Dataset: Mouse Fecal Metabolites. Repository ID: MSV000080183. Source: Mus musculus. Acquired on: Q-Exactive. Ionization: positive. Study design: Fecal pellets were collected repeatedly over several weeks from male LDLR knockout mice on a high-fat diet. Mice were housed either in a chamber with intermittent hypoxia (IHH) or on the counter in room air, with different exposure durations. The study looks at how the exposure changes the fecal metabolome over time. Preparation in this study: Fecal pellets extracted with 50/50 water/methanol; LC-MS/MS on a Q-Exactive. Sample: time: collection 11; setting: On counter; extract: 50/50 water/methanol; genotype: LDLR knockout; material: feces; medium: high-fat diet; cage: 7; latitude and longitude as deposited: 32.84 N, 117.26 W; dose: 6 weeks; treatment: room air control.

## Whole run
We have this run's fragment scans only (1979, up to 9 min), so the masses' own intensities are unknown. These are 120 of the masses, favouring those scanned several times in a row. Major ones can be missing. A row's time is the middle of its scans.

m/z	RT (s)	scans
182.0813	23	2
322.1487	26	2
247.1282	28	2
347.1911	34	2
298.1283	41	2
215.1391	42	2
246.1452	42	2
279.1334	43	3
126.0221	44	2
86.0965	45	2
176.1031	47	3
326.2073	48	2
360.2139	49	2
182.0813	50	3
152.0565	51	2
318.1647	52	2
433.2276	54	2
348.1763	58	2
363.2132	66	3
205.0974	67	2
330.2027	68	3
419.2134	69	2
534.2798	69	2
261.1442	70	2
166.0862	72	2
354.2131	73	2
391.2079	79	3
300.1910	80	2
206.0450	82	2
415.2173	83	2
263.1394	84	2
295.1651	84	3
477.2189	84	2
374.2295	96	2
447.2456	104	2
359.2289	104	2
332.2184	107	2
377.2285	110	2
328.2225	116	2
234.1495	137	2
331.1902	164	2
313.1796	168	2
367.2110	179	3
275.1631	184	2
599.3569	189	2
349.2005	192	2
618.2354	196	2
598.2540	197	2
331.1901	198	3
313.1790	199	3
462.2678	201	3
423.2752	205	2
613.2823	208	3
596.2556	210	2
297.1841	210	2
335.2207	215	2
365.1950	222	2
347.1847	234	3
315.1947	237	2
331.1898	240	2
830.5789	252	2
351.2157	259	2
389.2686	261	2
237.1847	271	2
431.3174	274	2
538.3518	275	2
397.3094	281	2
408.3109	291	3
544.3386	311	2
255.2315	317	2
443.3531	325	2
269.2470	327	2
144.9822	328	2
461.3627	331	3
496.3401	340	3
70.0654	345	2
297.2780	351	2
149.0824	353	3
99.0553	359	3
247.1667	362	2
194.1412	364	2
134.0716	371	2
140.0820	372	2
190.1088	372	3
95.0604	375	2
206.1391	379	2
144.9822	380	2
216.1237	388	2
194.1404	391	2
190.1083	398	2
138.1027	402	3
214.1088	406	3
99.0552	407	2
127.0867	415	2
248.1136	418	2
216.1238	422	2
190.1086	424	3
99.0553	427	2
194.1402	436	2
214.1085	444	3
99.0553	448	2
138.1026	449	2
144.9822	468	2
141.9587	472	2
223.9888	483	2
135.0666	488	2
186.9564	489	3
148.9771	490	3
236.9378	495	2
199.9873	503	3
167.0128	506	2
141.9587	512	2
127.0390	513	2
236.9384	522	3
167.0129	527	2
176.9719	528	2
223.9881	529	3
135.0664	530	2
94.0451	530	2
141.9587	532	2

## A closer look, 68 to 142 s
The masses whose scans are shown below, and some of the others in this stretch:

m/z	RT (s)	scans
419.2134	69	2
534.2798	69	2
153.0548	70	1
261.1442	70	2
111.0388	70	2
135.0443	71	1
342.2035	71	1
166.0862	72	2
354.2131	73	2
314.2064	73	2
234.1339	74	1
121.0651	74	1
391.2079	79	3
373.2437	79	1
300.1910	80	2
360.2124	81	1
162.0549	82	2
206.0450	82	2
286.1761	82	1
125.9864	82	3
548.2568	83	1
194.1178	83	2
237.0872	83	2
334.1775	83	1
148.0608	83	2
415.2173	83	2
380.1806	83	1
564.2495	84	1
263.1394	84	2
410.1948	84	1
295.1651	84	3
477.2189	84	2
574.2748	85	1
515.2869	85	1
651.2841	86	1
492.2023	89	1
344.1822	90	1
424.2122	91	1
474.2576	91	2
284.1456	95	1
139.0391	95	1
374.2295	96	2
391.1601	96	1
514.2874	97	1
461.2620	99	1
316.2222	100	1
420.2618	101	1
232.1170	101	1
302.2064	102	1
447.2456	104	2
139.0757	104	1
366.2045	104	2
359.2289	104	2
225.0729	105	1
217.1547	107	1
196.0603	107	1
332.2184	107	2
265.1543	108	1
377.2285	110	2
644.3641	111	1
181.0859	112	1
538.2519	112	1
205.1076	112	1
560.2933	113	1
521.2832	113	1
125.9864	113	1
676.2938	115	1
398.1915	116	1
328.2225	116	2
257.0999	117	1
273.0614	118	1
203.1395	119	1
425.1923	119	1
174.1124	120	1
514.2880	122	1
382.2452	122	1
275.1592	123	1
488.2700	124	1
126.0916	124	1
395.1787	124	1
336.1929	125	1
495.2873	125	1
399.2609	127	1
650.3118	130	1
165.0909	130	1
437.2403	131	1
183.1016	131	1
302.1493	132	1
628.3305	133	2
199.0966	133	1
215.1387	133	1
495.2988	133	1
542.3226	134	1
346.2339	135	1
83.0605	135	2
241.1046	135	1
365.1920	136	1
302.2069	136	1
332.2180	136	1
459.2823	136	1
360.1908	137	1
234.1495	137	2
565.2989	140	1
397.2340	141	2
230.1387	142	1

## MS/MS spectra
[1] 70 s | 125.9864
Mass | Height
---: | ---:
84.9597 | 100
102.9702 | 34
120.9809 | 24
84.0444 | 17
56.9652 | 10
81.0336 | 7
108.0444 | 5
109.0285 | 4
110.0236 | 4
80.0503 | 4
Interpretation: Reads as calcium adduct ion (CaC3H4NO2+). Confidence 0.65.

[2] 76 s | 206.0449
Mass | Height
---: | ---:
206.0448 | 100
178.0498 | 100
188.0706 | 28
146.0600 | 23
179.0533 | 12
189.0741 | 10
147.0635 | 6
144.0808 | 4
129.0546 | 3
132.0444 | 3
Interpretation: Likely xanthurenic acid, O=C(O)c1cc(O)c2cccc(O)c2n1 (C10H7NO4, [M+H]+). Confidence 0.75. Class: Quinolines and derivatives.
Peak formulas, by exact mass:
  206.0448 C10H8NO4+ (precursor)
  178.0498 C9H8NO3+ loss of CO
Ranked candidates for C10H7NO4 [M+H]+:
  xanthurenic acid, O=C(O)c1cc(O)c2cccc(O)c2n1 (75%)
  other (25%)

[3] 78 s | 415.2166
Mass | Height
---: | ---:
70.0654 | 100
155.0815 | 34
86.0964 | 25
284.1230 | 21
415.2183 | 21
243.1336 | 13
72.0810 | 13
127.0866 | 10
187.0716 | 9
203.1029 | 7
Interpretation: Ion C18H31N4O7+, likely [M+H]+ of C18H30N4O7; structure open. Confidence 0.99. Class: Polypeptides.
Peak formulas, by exact mass:
  415.2183 C18H31N4O7+ (precursor)
  284.1230 C12H18N3O5+
  243.1336 C11H19N2O4+
  203.1029 C8H15N2O4+
  187.0716 C7H11N2O4+
  155.0815 C7H11N2O2+
  127.0866 C6H11N2O+
  86.0964 C5H12N+
  72.0810 C4H10N+
  70.0654 C4H8N+
Ranked candidates for C18H30N4O7 [M+H]+:
  CCC(C)C(NC(=O)C(CCC(=O)O)NC(=O)CNC(=O)C1CCCN1)C(=O)O (in silico) (10%)
  CC(C)CC(NC(=O)C(CCC(=O)O)NC(=O)CNC(=O)C1CCCN1)C(=O)O (in silico) (9%)
  other (81%)

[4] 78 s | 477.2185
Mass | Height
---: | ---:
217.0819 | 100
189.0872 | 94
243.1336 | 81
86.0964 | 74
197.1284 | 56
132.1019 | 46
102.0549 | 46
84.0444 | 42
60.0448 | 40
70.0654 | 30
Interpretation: Tentative composition C19H33N4O10+. Confidence 0.65.
Peak formulas, by exact mass:
  243.1336 C11H19N2O4+
  217.0819 C8H13N2O5+
  197.1284 C10H17N2O2+
  189.0872 C7H13N2O4+
  132.1019 C6H14NO2+
  102.0549 C4H8NO2+
  86.0964 C5H12N+
  84.0444 C4H6NO+
  70.0654 C4H8N+
  60.0448 C2H6NO+

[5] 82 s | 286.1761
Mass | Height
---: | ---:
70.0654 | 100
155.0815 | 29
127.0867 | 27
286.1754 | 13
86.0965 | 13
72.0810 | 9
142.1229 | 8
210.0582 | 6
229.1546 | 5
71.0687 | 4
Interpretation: Ion C13H24N3O4+, likely [M+H]+ of C13H23N3O4; structure open. Confidence 0.98.
Peak formulas, by exact mass:
  286.1754 C13H24N3O4+ (precursor)
  229.1546 C11H21N2O3+ loss of C2H3NO
  155.0815 C7H11N2O2+
  142.1229 C8H16NO+
  127.0867 C6H11N2O+
  86.0965 C5H12N+
  72.0810 C4H10N+
  70.0654 C4H8N+
Ranked candidates for C13H23N3O4 [M+H]+:
  Gly-Pro-Ile, CCC(C)C(NC(=O)C1CCCN1C(=O)CN)C(=O)O (16%)
  Gly-Pro-Leu, CC(C)CC(NC(=O)C1CCCN1C(=O)CN)C(=O)O (10%)
  other (74%)

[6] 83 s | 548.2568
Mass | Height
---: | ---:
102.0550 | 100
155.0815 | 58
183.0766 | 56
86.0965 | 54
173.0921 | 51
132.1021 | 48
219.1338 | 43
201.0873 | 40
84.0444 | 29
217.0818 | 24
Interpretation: Ion C22H38N5O11+, likely [M+H]+ of C22H37N5O11; structure open. Confidence 0.99. Class: Polypeptides.
Peak formulas, by exact mass:
  219.1338 C9H19N2O4+
  217.0818 C8H13N2O5+
  201.0873 C8H13N2O4+
  183.0766 C8H11N2O3+
  173.0921 C7H13N2O3+
  155.0815 C7H11N2O2+
  132.1021 C6H14NO2+
  102.0550 C4H8NO2+
  86.0965 C5H12N+
  84.0444 C4H6NO+
Ranked candidates for C22H37N5O11 [M+H]+:
  CC(C)CC(NC(=O)C(CO)NC(=O)C(CCC(=O)O)NC(=O)C(C)NC(=O)C(N)CCC(=O)O)C(=O)O (in silico) (15%)
  other (85%)

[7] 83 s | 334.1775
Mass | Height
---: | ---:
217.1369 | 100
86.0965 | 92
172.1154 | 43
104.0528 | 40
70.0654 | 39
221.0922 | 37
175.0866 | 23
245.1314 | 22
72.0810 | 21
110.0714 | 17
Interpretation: Ion C14H28N3O4S+, likely [M+H]+ of C14H27N3O4S; structure open. Confidence 0.77.
Peak formulas, by exact mass:
  245.1314 C11H21N2O2S+ loss of C3H7NO2
  217.1369 C10H21N2OS+
  175.0866 C10H11N2O+
  172.1154 C9H18NS+
  110.0714 C5H8N3+
  104.0528 C4H10NS+
  86.0965 C5H12N+
  72.0810 C4H10N+
  70.0654 C4H8N+

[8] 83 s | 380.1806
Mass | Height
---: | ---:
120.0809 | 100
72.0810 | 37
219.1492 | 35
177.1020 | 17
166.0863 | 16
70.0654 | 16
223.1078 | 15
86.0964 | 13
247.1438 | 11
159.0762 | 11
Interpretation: Tentatively Val-Phe-Asp, CC(C)C(N)C(=O)NC(Cc1ccccc1)C(=O)NC(CC(=O)O)C(=O)O or a related isomer (C18H25N3O6, [M+H]+). Confidence 0.59. Class: Polypeptides.
Peak formulas, by exact mass:
  247.1438 C14H19N2O2+
  223.1078 C11H15N2O3+
  219.1492 C13H19N2O+
  177.1020 C10H13N2O+
  166.0863 C9H12NO2+
  159.0762 C6H11N2O3+
  120.0809 C8H10N+
  86.0964 C5H12N+
  72.0810 C4H10N+
  70.0654 C4H8N+

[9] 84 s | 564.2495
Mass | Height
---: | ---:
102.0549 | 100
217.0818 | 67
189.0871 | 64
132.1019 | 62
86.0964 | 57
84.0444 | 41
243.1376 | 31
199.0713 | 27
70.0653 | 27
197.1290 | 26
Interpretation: Ion C22H38N5O12+, likely [M+H]+ of C22H37N5O12; structure open. Confidence 0.87.
Peak formulas, by exact mass:
  243.1376 C16H19O2+
  217.0818 C8H13N2O5+
  199.0713 C8H11N2O4+
  197.1290 C10H17N2O2+
  189.0871 C7H13N2O4+
  132.1019 C6H14NO2+
  102.0549 C4H8NO2+
  86.0964 C5H12N+
  84.0444 C4H6NO+
  70.0653 C4H8N+

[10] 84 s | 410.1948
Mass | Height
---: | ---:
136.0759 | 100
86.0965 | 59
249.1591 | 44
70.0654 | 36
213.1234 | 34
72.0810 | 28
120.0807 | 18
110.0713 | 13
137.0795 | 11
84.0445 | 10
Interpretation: Tentative composition C19H28N3O7+. A better scan would help confirm this. Confidence 0.68.
Peak formulas, by exact mass:
  249.1591 C14H21N2O2+
  213.1234 C10H17N2O3+
  136.0759 C8H10NO+
  120.0807 C8H10N+
  110.0713 C5H8N3+
  86.0965 C5H12N+
  84.0445 C4H6NO+
  72.0810 C4H10N+
  70.0654 C4H8N+
Ranked candidates for C19H27N3O7 [M+H]+:
  Val-Glu-Tyr, CC(C)C(N)C(=O)NC(CCC(=O)O)C(=O)NC(Cc1ccc(O)cc1)C(=O)O (10%)
  Glu-Val-Tyr, CC(C)C(NC(=O)C(N)CCC(=O)O)C(=O)NC(Cc1ccc(O)cc1)C(=O)O (5%)
  other (85%)

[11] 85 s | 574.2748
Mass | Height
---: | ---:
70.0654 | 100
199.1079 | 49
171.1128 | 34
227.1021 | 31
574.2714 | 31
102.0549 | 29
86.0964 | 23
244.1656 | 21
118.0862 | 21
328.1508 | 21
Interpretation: Ion C24H40N5O11+, likely [M+H]+ of C24H39N5O11; structure open. Confidence 0.86.
Peak formulas, by exact mass:
  574.2714 C24H40N5O11+ (precursor)
  328.1508 C14H22N3O6+
  244.1656 C11H22N3O3+
  227.1021 C10H15N2O4+
  199.1079 C9H15N2O3+
  171.1128 C8H15N2O2+
  118.0862 C5H12NO2+
  102.0549 C4H8NO2+
  86.0964 C5H12N+
  70.0654 C4H8N+

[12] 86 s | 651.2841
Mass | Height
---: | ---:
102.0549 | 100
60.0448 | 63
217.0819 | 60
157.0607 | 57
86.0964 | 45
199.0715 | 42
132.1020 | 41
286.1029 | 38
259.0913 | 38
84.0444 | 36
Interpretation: Ion C25H43N6O14+, likely [M+H]+ of C25H42N6O14; structure open. Confidence 0.91.
Peak formulas, by exact mass:
  286.1029 C11H16N3O6+
  217.0819 C8H13N2O5+
  157.0607 C6H9N2O3+
  132.1020 C6H14NO2+
  102.0549 C4H8NO2+
  86.0964 C5H12N+
  84.0444 C4H6NO+
  60.0448 C2H6NO+

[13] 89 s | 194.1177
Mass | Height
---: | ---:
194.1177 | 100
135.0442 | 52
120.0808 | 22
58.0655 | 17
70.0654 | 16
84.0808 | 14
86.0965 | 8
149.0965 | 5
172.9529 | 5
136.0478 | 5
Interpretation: The ion is C11H16NO2+. Confidence 0.99.
Peak formulas, by exact mass:
  194.1177 C11H16NO2+ (precursor)
  149.0965 C10H13O+ loss of CH3NO
  135.0442 C8H7O2+ loss of C3H9N
  120.0808 C8H10N+ loss of C3H6O2
  86.0965 C5H12N+
  84.0808 C5H10N+
  70.0654 C4H8N+
  58.0655 C3H8N+

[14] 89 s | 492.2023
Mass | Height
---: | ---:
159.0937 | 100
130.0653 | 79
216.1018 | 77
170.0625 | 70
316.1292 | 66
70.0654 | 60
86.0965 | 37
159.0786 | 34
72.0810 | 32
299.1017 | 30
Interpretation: By mass alone: 130.0653 C9H8N+, 86.0965 C5H12N+, 72.0810 C4H10N+, 70.0654 C4H8N+. No formula scored well. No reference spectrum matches.

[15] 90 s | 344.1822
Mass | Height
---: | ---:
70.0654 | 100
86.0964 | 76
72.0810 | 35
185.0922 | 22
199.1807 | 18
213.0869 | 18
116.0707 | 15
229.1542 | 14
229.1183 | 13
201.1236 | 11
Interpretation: Ion C15H26N3O6+, likely [M+H]+ of C15H25N3O6; structure open. Confidence 0.99.
Peak formulas, by exact mass:
  229.1542 C11H21N2O3+
  229.1183 C10H17N2O4+
  213.0869 C9H13N2O4+
  201.1236 C9H17N2O3+
  199.1807 C11H23N2O+
  185.0922 C8H13N2O3+
  116.0707 C5H10NO2+
  86.0964 C5H12N+
  72.0810 C4H10N+
  70.0654 C4H8N+

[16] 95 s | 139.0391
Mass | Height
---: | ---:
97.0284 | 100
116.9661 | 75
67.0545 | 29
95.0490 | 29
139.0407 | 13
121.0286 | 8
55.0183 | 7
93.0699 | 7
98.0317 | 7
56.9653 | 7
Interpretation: The ion is C7H7O3+. Confidence 0.98.
Peak formulas, by exact mass:
  121.0286 C7H5O2+ loss of H2O
  97.0284 C5H5O2+ loss of C2H2O
  95.0490 C6H7O+ loss of CO2
  67.0545 C5H7+ loss of C2O3
  55.0183 C3H3O+ loss of C4H4O2

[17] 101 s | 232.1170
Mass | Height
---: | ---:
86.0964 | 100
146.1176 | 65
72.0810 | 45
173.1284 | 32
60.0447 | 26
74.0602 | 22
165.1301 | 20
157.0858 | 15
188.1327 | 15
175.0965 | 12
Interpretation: Tentative composition C10H18NO5+. Confidence 0.55. Class: Carboxylic acids and derivatives.
Peak formulas, by exact mass:
  175.0965 C8H15O4+ loss of C2H3NO
  157.0858 C8H13O3+ loss of C2H5NO2
  146.1176 C7H16NO2+ loss of C3H2O3
  86.0964 C5H12N+
  74.0602 C3H8NO+
  72.0810 C4H10N+
  60.0447 C2H6NO+

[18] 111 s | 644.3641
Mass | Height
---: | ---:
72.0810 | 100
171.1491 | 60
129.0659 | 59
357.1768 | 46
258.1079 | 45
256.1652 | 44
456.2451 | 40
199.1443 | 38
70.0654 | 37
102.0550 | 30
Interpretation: Ion C28H50N7O10+, likely [M+H]+ of C28H49N7O10; structure open. Confidence 0.87. Class: Carboxylic acids and derivatives.
Peak formulas, by exact mass:
  456.2451 C20H34N5O7+
  258.1079 C10H16N3O5+
  256.1652 C12H22N3O3+
  199.1443 C10H19N2O2+
  171.1491 C9H19N2O+
  129.0659 C5H9N2O2+
  102.0550 C4H8NO2+
  72.0810 C4H10N+
  70.0654 C4H8N+
Ranked candidates for C28H49N7O10 [M+H]+:
  CC(NC(=O)C(NC(=O)C(CCC(=O)O)NC(=O)C(C)NC(=O)CNC(=O)C(NC(=O)C(N)C(C)C)C(C)C)C(C)C)C(=O)O (in silico) (10%)
  other (90%)

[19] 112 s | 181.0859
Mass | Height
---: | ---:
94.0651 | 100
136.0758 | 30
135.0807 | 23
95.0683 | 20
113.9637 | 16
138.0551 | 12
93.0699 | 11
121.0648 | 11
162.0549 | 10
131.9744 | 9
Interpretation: Tentative composition C10H13O3+. Much of the strong signal is not assigned to this ion.

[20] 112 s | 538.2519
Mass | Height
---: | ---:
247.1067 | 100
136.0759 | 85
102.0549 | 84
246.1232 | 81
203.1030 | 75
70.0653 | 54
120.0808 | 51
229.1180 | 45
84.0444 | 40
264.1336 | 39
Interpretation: Ion C24H36N5O9+, likely [M+H]+ of C24H35N5O9; structure open. Confidence 0.99. Class: Polypeptides.
Peak formulas, by exact mass:
  264.1336 C13H18N3O3+
  246.1232 C13H16N3O2+
  229.1180 C10H17N2O4+
  203.1030 C8H15N2O4+
  136.0759 C8H10NO+
  120.0808 C8H10N+
  102.0549 C4H8NO2+
  84.0444 C4H6NO+
  70.0653 C4H8N+
Ranked candidates for C24H35N5O9 [M+H]+:
  CC(C)C(NC(=O)C(CCC(=O)O)NC(=O)C(Cc1ccc(O)cc1)NC(=O)C(N)CCC(N)=O)C(=O)O (in silico) (21%)
  other (79%)

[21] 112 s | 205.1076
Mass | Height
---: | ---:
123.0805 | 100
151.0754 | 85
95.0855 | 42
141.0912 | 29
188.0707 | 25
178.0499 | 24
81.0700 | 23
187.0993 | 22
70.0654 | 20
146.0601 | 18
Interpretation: Precursor loses 3 H2O to 151.0754, CH2O2 + H2O to 141.0912. By mass alone: 95.0855 C7H11+, 81.0700 C6H9+, 70.0654 C4H8N+. No formula scored well. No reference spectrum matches.

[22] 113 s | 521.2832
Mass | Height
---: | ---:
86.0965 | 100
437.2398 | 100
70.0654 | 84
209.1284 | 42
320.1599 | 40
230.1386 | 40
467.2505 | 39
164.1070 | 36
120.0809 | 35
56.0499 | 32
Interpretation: Precursor loses 3 H2O to 467.2505. By mass alone: 120.0809 C8H10N+, 86.0965 C5H12N+, 70.0654 C4H8N+, 56.0499 C3H6N+. No formula scored well. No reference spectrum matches.

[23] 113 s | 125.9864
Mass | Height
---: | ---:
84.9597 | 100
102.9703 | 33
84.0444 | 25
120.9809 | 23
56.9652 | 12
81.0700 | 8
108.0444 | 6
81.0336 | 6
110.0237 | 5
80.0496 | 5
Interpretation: Reads as calcium adduct ion (CaC3H4NO2+). Confidence 0.65.

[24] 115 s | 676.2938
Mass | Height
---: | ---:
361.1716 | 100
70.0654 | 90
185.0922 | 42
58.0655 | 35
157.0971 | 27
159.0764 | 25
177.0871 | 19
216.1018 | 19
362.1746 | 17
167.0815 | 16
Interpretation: Ion C30H42N7O11+, likely [M+H]+ of C30H41N7O11; structure open. Confidence 0.91. Class: Polypeptides.
Peak formulas, by exact mass:
  216.1018 C13H14NO2+
  185.0922 C8H13N2O3+
  177.0871 C6H13N2O4+
  167.0815 C8H11N2O2+
  159.0764 C6H11N2O3+
  157.0971 C7H13N2O2+
  70.0654 C4H8N+
  58.0655 C3H8N+

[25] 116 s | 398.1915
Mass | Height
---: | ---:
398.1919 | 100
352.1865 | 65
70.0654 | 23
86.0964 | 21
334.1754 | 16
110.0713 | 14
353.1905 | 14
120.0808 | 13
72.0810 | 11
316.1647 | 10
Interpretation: Tentative composition C18H28N3O7+. Confidence 0.72.
Peak formulas, by exact mass:
  398.1919 C18H28N3O7+ (precursor)
  352.1865 C17H26N3O5+ loss of CH2O2
  334.1754 C17H24N3O4+ loss of CH2O2 + H2O
  316.1647 C17H22N3O3+
  120.0808 C8H10N+
  110.0713 C5H8N3+
  86.0964 C5H12N+
  72.0810 C4H10N+
  70.0654 C4H8N+

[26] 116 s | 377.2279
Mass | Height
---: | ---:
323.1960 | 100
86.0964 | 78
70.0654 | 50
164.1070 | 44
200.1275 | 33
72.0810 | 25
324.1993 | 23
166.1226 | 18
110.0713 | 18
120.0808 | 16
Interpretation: Ion C17H33N2O7+, likely [M+H]+ of C17H32N2O7; structure open. Confidence 0.88.
Peak formulas, by exact mass:
  323.1960 C17H27N2O4+ loss of 3 H2O
  200.1275 C10H18NO3+
  166.1226 C10H16NO+
  164.1070 C10H14NO+
  120.0808 C8H10N+
  86.0964 C5H12N+
  72.0810 C4H10N+
  70.0654 C4H8N+

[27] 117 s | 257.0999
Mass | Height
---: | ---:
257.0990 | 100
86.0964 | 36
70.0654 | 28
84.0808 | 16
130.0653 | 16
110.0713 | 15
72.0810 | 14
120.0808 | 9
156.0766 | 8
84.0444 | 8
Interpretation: By mass alone: 156.0766 C6H10N3O2+, 130.0653 C9H8N+, 120.0808 C8H10N+, 86.0964 C5H12N+, 84.0808 C5H10N+, 84.0444 C4H6NO+, 72.0810 C4H10N+, 70.0654 C4H8N+. No formula scored well. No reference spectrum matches.

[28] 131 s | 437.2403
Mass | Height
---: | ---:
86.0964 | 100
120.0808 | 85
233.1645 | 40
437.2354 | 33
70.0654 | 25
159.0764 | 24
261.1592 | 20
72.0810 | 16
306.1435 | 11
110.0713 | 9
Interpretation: Ion C21H33N4O6+, likely [M+H]+ of C21H32N4O6; structure open. Confidence 0.97. Class: Polypeptides.
Peak formulas, by exact mass:
  437.2354 C21H33N4O6+ (precursor)
  306.1435 C15H20N3O4+
  261.1592 C15H21N2O2+
  233.1645 C14H21N2O+
  159.0764 C6H11N2O3+
  120.0808 C8H10N+
  110.0713 C5H8N3+
  86.0964 C5H12N+
  72.0810 C4H10N+
  70.0654 C4H8N+
Ranked candidates for C21H32N4O6 [M+H]+:
  CC(C)CC(NC(=O)C(N)Cc1ccccc1)C(=O)NC(C)C(=O)NC(CO)C(=O)O (in silico) (13%)
  CCC(C)C(NC(=O)C(N)Cc1ccccc1)C(=O)NC(C)C(=O)NC(CO)C(=O)O (in silico) (4%)
  other (83%)

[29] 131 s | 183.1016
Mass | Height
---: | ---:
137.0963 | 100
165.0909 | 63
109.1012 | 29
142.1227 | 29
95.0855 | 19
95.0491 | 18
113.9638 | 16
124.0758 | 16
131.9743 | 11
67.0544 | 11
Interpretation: The ion is best explained as C10H15O3+.
Peak formulas, by exact mass:
  165.0909 C10H13O2+ loss of H2O
  137.0963 C9H13O+ loss of CH2O2
  109.1012 C8H13+ loss of C2H2O3
  95.0855 C7H11+ loss of C3H4O3
  95.0491 C6H7O+ loss of C4H8O2
  67.0544 C5H7+

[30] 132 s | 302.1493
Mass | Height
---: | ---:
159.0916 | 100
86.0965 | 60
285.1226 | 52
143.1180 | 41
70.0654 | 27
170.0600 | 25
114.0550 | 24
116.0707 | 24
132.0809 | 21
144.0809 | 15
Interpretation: [M+H]+ of C16H19N3O3; probably trp-pro, NC(Cc1c[nH]c2ccccc12)C(=O)N1CCCC1C(=O)O or a near isomer. Confidence 0.80. Class: Carboxylic acids and derivatives.
Peak formulas, by exact mass:
  285.1226 C16H17N2O3+ loss of NH3
  170.0600 C11H8NO+
  159.0916 C10H11N2+
  144.0809 C10H10N+
  143.1180 C7H15N2O+
  132.0809 C9H10N+
  116.0707 C5H10NO2+
  114.0550 C5H8NO2+
  86.0965 C5H12N+
  70.0654 C4H8N+

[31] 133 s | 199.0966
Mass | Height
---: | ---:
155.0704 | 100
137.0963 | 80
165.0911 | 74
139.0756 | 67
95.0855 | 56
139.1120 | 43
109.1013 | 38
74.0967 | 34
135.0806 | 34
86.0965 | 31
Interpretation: Precursor loses C2H4O2 to 139.0756, CH2O2 + H2O to 135.0806. By mass alone: 109.1013 C8H13+, 95.0855 C7H11+. No formula scored well. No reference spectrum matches.

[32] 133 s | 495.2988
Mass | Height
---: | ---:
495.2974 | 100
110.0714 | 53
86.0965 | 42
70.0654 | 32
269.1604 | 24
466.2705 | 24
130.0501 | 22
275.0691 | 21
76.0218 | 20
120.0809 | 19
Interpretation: Ion C28H39N4O4+, likely [M+H]+ of C28H38N4O4; structure open. Confidence 0.75.
Peak formulas, by exact mass:
  495.2974 C28H39N4O4+ (precursor)
  466.2705 C27H36N3O4+ loss of CH3N
  269.1604 C12H21N4O3+
  130.0501 C5H8NO3+
  120.0809 C8H10N+
  110.0714 C5H8N3+
  86.0965 C5H12N+
  70.0654 C4H8N+
Ranked candidates for C28H38N4O4 [M+H]+:
  O=C1CC2NCCCNCCCCN(CCCN1)C(=O)CCc1ccc(O)c(c1)Oc1ccc2cc1 (in silico) (17%)
  other (83%)

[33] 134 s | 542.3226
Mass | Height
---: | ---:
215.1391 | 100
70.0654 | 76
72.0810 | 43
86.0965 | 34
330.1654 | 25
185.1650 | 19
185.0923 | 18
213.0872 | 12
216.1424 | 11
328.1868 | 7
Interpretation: Tentatively CC(C)CC(N)C(=O)NC(CC(=O)O)C(=O)NC(C(=O)N1CCCC1C(=O)NC(C(=O)O)C(C)C)C(C)C or a related isomer (C25H43N5O8, [M+H]+). Confidence 0.52. Class: Polypeptides.
Peak formulas, by exact mass:
  330.1654 C14H24N3O6+
  328.1868 C15H26N3O5+
  215.1391 C10H19N2O3+
  213.0872 C9H13N2O4+
  185.1650 C10H21N2O+
  185.0923 C8H13N2O3+
  86.0965 C5H12N+
  72.0810 C4H10N+
  70.0654 C4H8N+

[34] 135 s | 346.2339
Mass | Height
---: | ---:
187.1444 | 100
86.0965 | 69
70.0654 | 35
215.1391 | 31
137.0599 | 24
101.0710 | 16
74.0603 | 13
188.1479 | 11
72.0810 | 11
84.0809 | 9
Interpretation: Ion C16H32N3O5+, likely [M+H]+ of C16H31N3O5; structure open. Confidence 0.97. Class: Polypeptides.
Peak formulas, by exact mass:
  215.1391 C10H19N2O3+
  187.1444 C9H19N2O2+
  137.0599 C8H9O2+
  101.0710 C4H9N2O+
  86.0965 C5H12N+
  84.0809 C5H10N+
  74.0603 C3H8NO+
  72.0810 C4H10N+
  70.0654 C4H8N+
Ranked candidates for C16H31N3O5 [M+H]+:
  Thr-Ile-Ile, CCC(C)C(NC(=O)C(NC(=O)C(N)C(C)O)C(C)CC)C(=O)O (18%)
  Thr-Leu-Ile, CCC(C)C(NC(=O)C(CC(C)C)NC(=O)C(N)C(C)O)C(=O)O (5%)
  Thr-Ile-Leu, CCC(C)C(NC(=O)C(N)C(C)O)C(=O)NC(CC(C)C)C(=O)O (4%)
  other (73%)

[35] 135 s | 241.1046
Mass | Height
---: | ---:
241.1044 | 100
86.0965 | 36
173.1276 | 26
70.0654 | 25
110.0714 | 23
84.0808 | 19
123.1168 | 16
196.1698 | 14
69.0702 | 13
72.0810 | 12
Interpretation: By mass alone: 86.0965 C5H12N+, 84.0808 C5H10N+, 72.0810 C4H10N+, 70.0654 C4H8N+, 69.0702 C5H9+. No formula scored well. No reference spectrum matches.

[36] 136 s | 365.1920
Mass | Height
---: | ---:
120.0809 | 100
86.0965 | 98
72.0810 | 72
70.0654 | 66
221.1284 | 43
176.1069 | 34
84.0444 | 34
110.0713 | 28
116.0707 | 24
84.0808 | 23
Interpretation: Formula candidates: C15H29N2O8+ 0.61. If right, neutral C15H28N2O8, [M+H]+. If C15H29N2O8+: assigned ions: 221.1284 C12H17N2O2+, 176.1069 C11H14NO+, 120.0809 C8H10N+, 116.0707 C5H10NO2+, 86.0965 C5H12N+, 84.0808 C5H10N+, 84.0444 C4H6NO+, 72.0810 C4H10N+, 70.0654 C4H8N+. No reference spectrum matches. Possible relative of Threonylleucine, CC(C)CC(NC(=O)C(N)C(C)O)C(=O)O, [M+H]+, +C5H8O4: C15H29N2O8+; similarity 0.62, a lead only.

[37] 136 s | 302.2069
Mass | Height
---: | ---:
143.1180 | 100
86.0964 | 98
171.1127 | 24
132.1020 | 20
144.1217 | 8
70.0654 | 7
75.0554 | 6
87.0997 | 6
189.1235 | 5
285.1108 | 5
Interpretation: Ion C14H28N3O4+, likely [M+H]+ of C14H27N3O4; structure open. Confidence 0.99.
Peak formulas, by exact mass:
  189.1235 C8H17N2O3+
  171.1127 C8H15N2O2+
  143.1180 C7H15N2O+
  132.1020 C6H14NO2+
  86.0964 C5H12N+
  75.0554 C2H7N2O+
  70.0654 C4H8N+
Ranked candidates for C14H27N3O4 [M+H]+:
  Gly-Ile-Ile, CCC(C)C(NC(=O)C(NC(=O)CN)C(C)CC)C(=O)O (17%)
  Gly-Leu-Ile, CCC(C)C(NC(=O)C(CC(C)C)NC(=O)CN)C(=O)O (5%)
  Gly-Ile-Leu, CCC(C)C(NC(=O)CN)C(=O)NC(CC(C)C)C(=O)O (4%)
  other (74%)

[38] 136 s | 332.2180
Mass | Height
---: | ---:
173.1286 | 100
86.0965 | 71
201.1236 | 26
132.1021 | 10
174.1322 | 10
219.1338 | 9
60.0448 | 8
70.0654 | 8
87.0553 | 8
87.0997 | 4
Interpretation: Ion C15H30N3O5+, likely [M+H]+ of C15H29N3O5; structure open. Confidence 0.97. Class: Carboxylic acids and derivatives.
Peak formulas, by exact mass:
  219.1338 C9H19N2O4+
  201.1236 C9H17N2O3+
  173.1286 C8H17N2O2+
  132.1021 C6H14NO2+
  87.0553 C3H7N2O+
  86.0965 C5H12N+
  70.0654 C4H8N+
  60.0448 C2H6NO+
Ranked candidates for C15H29N3O5 [M+H]+:
  Ser-Ile-Ile, CCC(C)C(NC(=O)C(NC(=O)C(N)CO)C(C)CC)C(=O)O (16%)
  Ser-Ile-Leu, CCC(C)C(NC(=O)C(N)CO)C(=O)NC(CC(C)C)C(=O)O (10%)
  Ser-Leu-Leu, CC(C)CC(NC(=O)C(CC(C)C)NC(=O)C(N)CO)C(=O)O (4%)
  Ser-Leu-Ile, CCC(C)C(NC(=O)C(CC(C)C)NC(=O)C(N)CO)C(=O)O (4%)
  other (66%)

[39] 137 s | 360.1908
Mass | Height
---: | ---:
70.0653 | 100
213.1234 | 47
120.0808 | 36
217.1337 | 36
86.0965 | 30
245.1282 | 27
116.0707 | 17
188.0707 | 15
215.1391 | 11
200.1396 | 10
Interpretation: [M+H]+ of C19H25N3O4; probably Phe-Pro-Pro, NC(Cc1ccccc1)C(=O)N1CCCC1C(=O)N1CCCC1C(=O)O or a near isomer. Confidence 0.75. Class: Polypeptides.
Peak formulas, by exact mass:
  245.1282 C14H17N2O2+
  217.1337 C13H17N2O+
  215.1391 C10H19N2O3+
  213.1234 C10H17N2O3+
  200.1396 C9H18N3O2+
  188.0707 C11H10NO2+
  120.0808 C8H10N+
  116.0707 C5H10NO2+
  86.0965 C5H12N+
  70.0653 C4H8N+

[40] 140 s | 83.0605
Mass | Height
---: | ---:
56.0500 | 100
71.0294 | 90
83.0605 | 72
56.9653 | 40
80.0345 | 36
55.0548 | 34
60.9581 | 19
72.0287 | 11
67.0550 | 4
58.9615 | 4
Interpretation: The ion is C4H7N2+. A better scan would help confirm this.

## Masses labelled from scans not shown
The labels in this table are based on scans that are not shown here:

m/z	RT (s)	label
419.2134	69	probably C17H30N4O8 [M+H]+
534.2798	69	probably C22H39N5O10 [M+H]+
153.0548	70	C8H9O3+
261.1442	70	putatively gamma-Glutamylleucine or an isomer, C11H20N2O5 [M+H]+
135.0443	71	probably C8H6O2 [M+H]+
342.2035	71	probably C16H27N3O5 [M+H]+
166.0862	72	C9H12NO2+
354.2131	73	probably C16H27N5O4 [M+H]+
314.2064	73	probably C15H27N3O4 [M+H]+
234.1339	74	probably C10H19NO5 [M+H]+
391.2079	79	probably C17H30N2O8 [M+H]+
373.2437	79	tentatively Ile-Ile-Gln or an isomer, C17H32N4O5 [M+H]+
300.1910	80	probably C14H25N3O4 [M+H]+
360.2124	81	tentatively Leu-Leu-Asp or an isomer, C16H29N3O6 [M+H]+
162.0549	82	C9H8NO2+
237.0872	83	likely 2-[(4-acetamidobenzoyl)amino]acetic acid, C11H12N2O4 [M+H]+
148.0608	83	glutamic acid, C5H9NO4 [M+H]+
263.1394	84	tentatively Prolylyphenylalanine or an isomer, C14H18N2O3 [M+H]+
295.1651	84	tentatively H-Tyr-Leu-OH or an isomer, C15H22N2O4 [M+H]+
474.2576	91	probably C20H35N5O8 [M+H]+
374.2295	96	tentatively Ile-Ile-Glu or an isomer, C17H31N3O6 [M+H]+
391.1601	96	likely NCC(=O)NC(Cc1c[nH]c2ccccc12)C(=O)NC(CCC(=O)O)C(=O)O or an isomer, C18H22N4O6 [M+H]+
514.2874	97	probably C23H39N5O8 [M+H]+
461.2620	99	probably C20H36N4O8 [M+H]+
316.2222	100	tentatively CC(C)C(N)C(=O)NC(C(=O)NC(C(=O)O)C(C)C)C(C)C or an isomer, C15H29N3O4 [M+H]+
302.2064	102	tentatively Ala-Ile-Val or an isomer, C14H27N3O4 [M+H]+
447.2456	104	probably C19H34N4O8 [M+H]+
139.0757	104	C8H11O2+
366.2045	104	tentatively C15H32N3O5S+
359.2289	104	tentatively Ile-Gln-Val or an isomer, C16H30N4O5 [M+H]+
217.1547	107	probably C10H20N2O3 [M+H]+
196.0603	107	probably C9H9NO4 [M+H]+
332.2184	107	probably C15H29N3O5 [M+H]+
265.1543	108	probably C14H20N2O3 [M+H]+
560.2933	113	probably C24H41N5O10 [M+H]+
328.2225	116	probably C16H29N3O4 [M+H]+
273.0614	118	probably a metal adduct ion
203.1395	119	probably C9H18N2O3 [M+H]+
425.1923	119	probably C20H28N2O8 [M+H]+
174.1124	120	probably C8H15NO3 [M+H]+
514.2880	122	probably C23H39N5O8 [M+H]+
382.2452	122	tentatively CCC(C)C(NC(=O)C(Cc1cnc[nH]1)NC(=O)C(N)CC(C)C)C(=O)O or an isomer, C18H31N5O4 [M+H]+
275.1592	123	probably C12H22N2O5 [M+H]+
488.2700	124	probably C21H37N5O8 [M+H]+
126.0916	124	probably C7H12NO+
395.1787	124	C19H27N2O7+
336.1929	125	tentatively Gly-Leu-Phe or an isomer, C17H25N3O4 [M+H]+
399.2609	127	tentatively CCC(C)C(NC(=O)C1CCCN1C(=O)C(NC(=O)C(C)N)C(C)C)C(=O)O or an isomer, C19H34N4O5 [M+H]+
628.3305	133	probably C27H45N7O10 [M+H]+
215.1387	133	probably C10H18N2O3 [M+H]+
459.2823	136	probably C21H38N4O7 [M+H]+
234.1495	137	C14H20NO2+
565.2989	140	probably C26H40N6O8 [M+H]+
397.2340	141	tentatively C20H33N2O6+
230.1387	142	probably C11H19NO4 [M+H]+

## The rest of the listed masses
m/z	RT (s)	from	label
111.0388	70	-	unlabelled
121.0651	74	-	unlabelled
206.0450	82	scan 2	likely xanthurenic acid, C10H7NO4 [M+H]+
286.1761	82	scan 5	probably C13H23N3O4 [M+H]+
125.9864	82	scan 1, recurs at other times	probably a calcium adduct ion (perhaps background, or a peak's tail)
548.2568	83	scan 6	probably C22H37N5O11 [M+H]+
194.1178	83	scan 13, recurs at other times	C11H16NO2+ (perhaps background, or a peak's tail)
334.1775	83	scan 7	probably C14H27N3O4S [M+H]+
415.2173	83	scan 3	probably C18H30N4O7 [M+H]+
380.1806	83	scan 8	tentatively Val-Phe-Asp or an isomer, C18H25N3O6 [M+H]+
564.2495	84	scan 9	probably C22H37N5O12 [M+H]+
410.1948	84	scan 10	tentatively C19H28N3O7+
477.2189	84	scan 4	tentatively C19H33N4O10+
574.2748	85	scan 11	probably C24H39N5O11 [M+H]+
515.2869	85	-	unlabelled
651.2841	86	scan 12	probably C25H42N6O14 [M+H]+
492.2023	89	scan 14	unlabelled
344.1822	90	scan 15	probably C15H25N3O6 [M+H]+
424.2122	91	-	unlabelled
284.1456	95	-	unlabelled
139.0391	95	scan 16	C7H7O3+
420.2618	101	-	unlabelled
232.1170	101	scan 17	tentatively C10H18NO5+
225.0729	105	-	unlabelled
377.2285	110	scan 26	probably C17H32N2O7 [M+H]+
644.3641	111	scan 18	probably C28H49N7O10 [M+H]+
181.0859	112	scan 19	tentatively C10H13O3+ (the spectrum may be mixed)
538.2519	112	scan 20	probably C24H35N5O9 [M+H]+
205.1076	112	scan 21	unlabelled
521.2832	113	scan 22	unlabelled
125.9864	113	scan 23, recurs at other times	probably a calcium adduct ion (perhaps background, or a peak's tail)
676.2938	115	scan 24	probably C30H41N7O11 [M+H]+
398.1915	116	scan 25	tentatively C18H28N3O7+
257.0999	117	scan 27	unlabelled
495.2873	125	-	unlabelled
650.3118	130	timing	probably [M+Na]+ of the molecule that gives 628.3305 (C27H45N7O10)
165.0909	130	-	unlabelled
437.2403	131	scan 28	probably C21H32N4O6 [M+H]+
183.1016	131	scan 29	C10H15O3+
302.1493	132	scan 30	likely trp-pro or an isomer, C16H19N3O3 [M+H]+
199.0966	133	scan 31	unlabelled
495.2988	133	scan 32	probably C28H38N4O4 [M+H]+
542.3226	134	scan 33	tentatively CC(C)CC(N)C(=O)NC(CC(=O)O)C(=O)NC(C(=O)N1CCCC1C(=O)NC(C(=O)O)C(C)C)C(C)C or an isomer, C25H43N5O8 [M+H]+
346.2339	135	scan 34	probably C16H31N3O5 [M+H]+
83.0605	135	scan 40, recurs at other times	probably C4H7N2+ (perhaps background, or a peak's tail)
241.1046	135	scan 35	unlabelled
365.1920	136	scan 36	unlabelled
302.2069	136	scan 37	probably C14H27N3O4 [M+H]+
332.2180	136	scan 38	probably C15H29N3O5 [M+H]+
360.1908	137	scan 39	likely Phe-Pro-Pro or an isomer, C19H25N3O4 [M+H]+

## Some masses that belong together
- At 133 s, 2 masses probably come from one molecule, C27H45N7O10: 628.3305 [M+H]+ and 650.3118 [M+Na]+.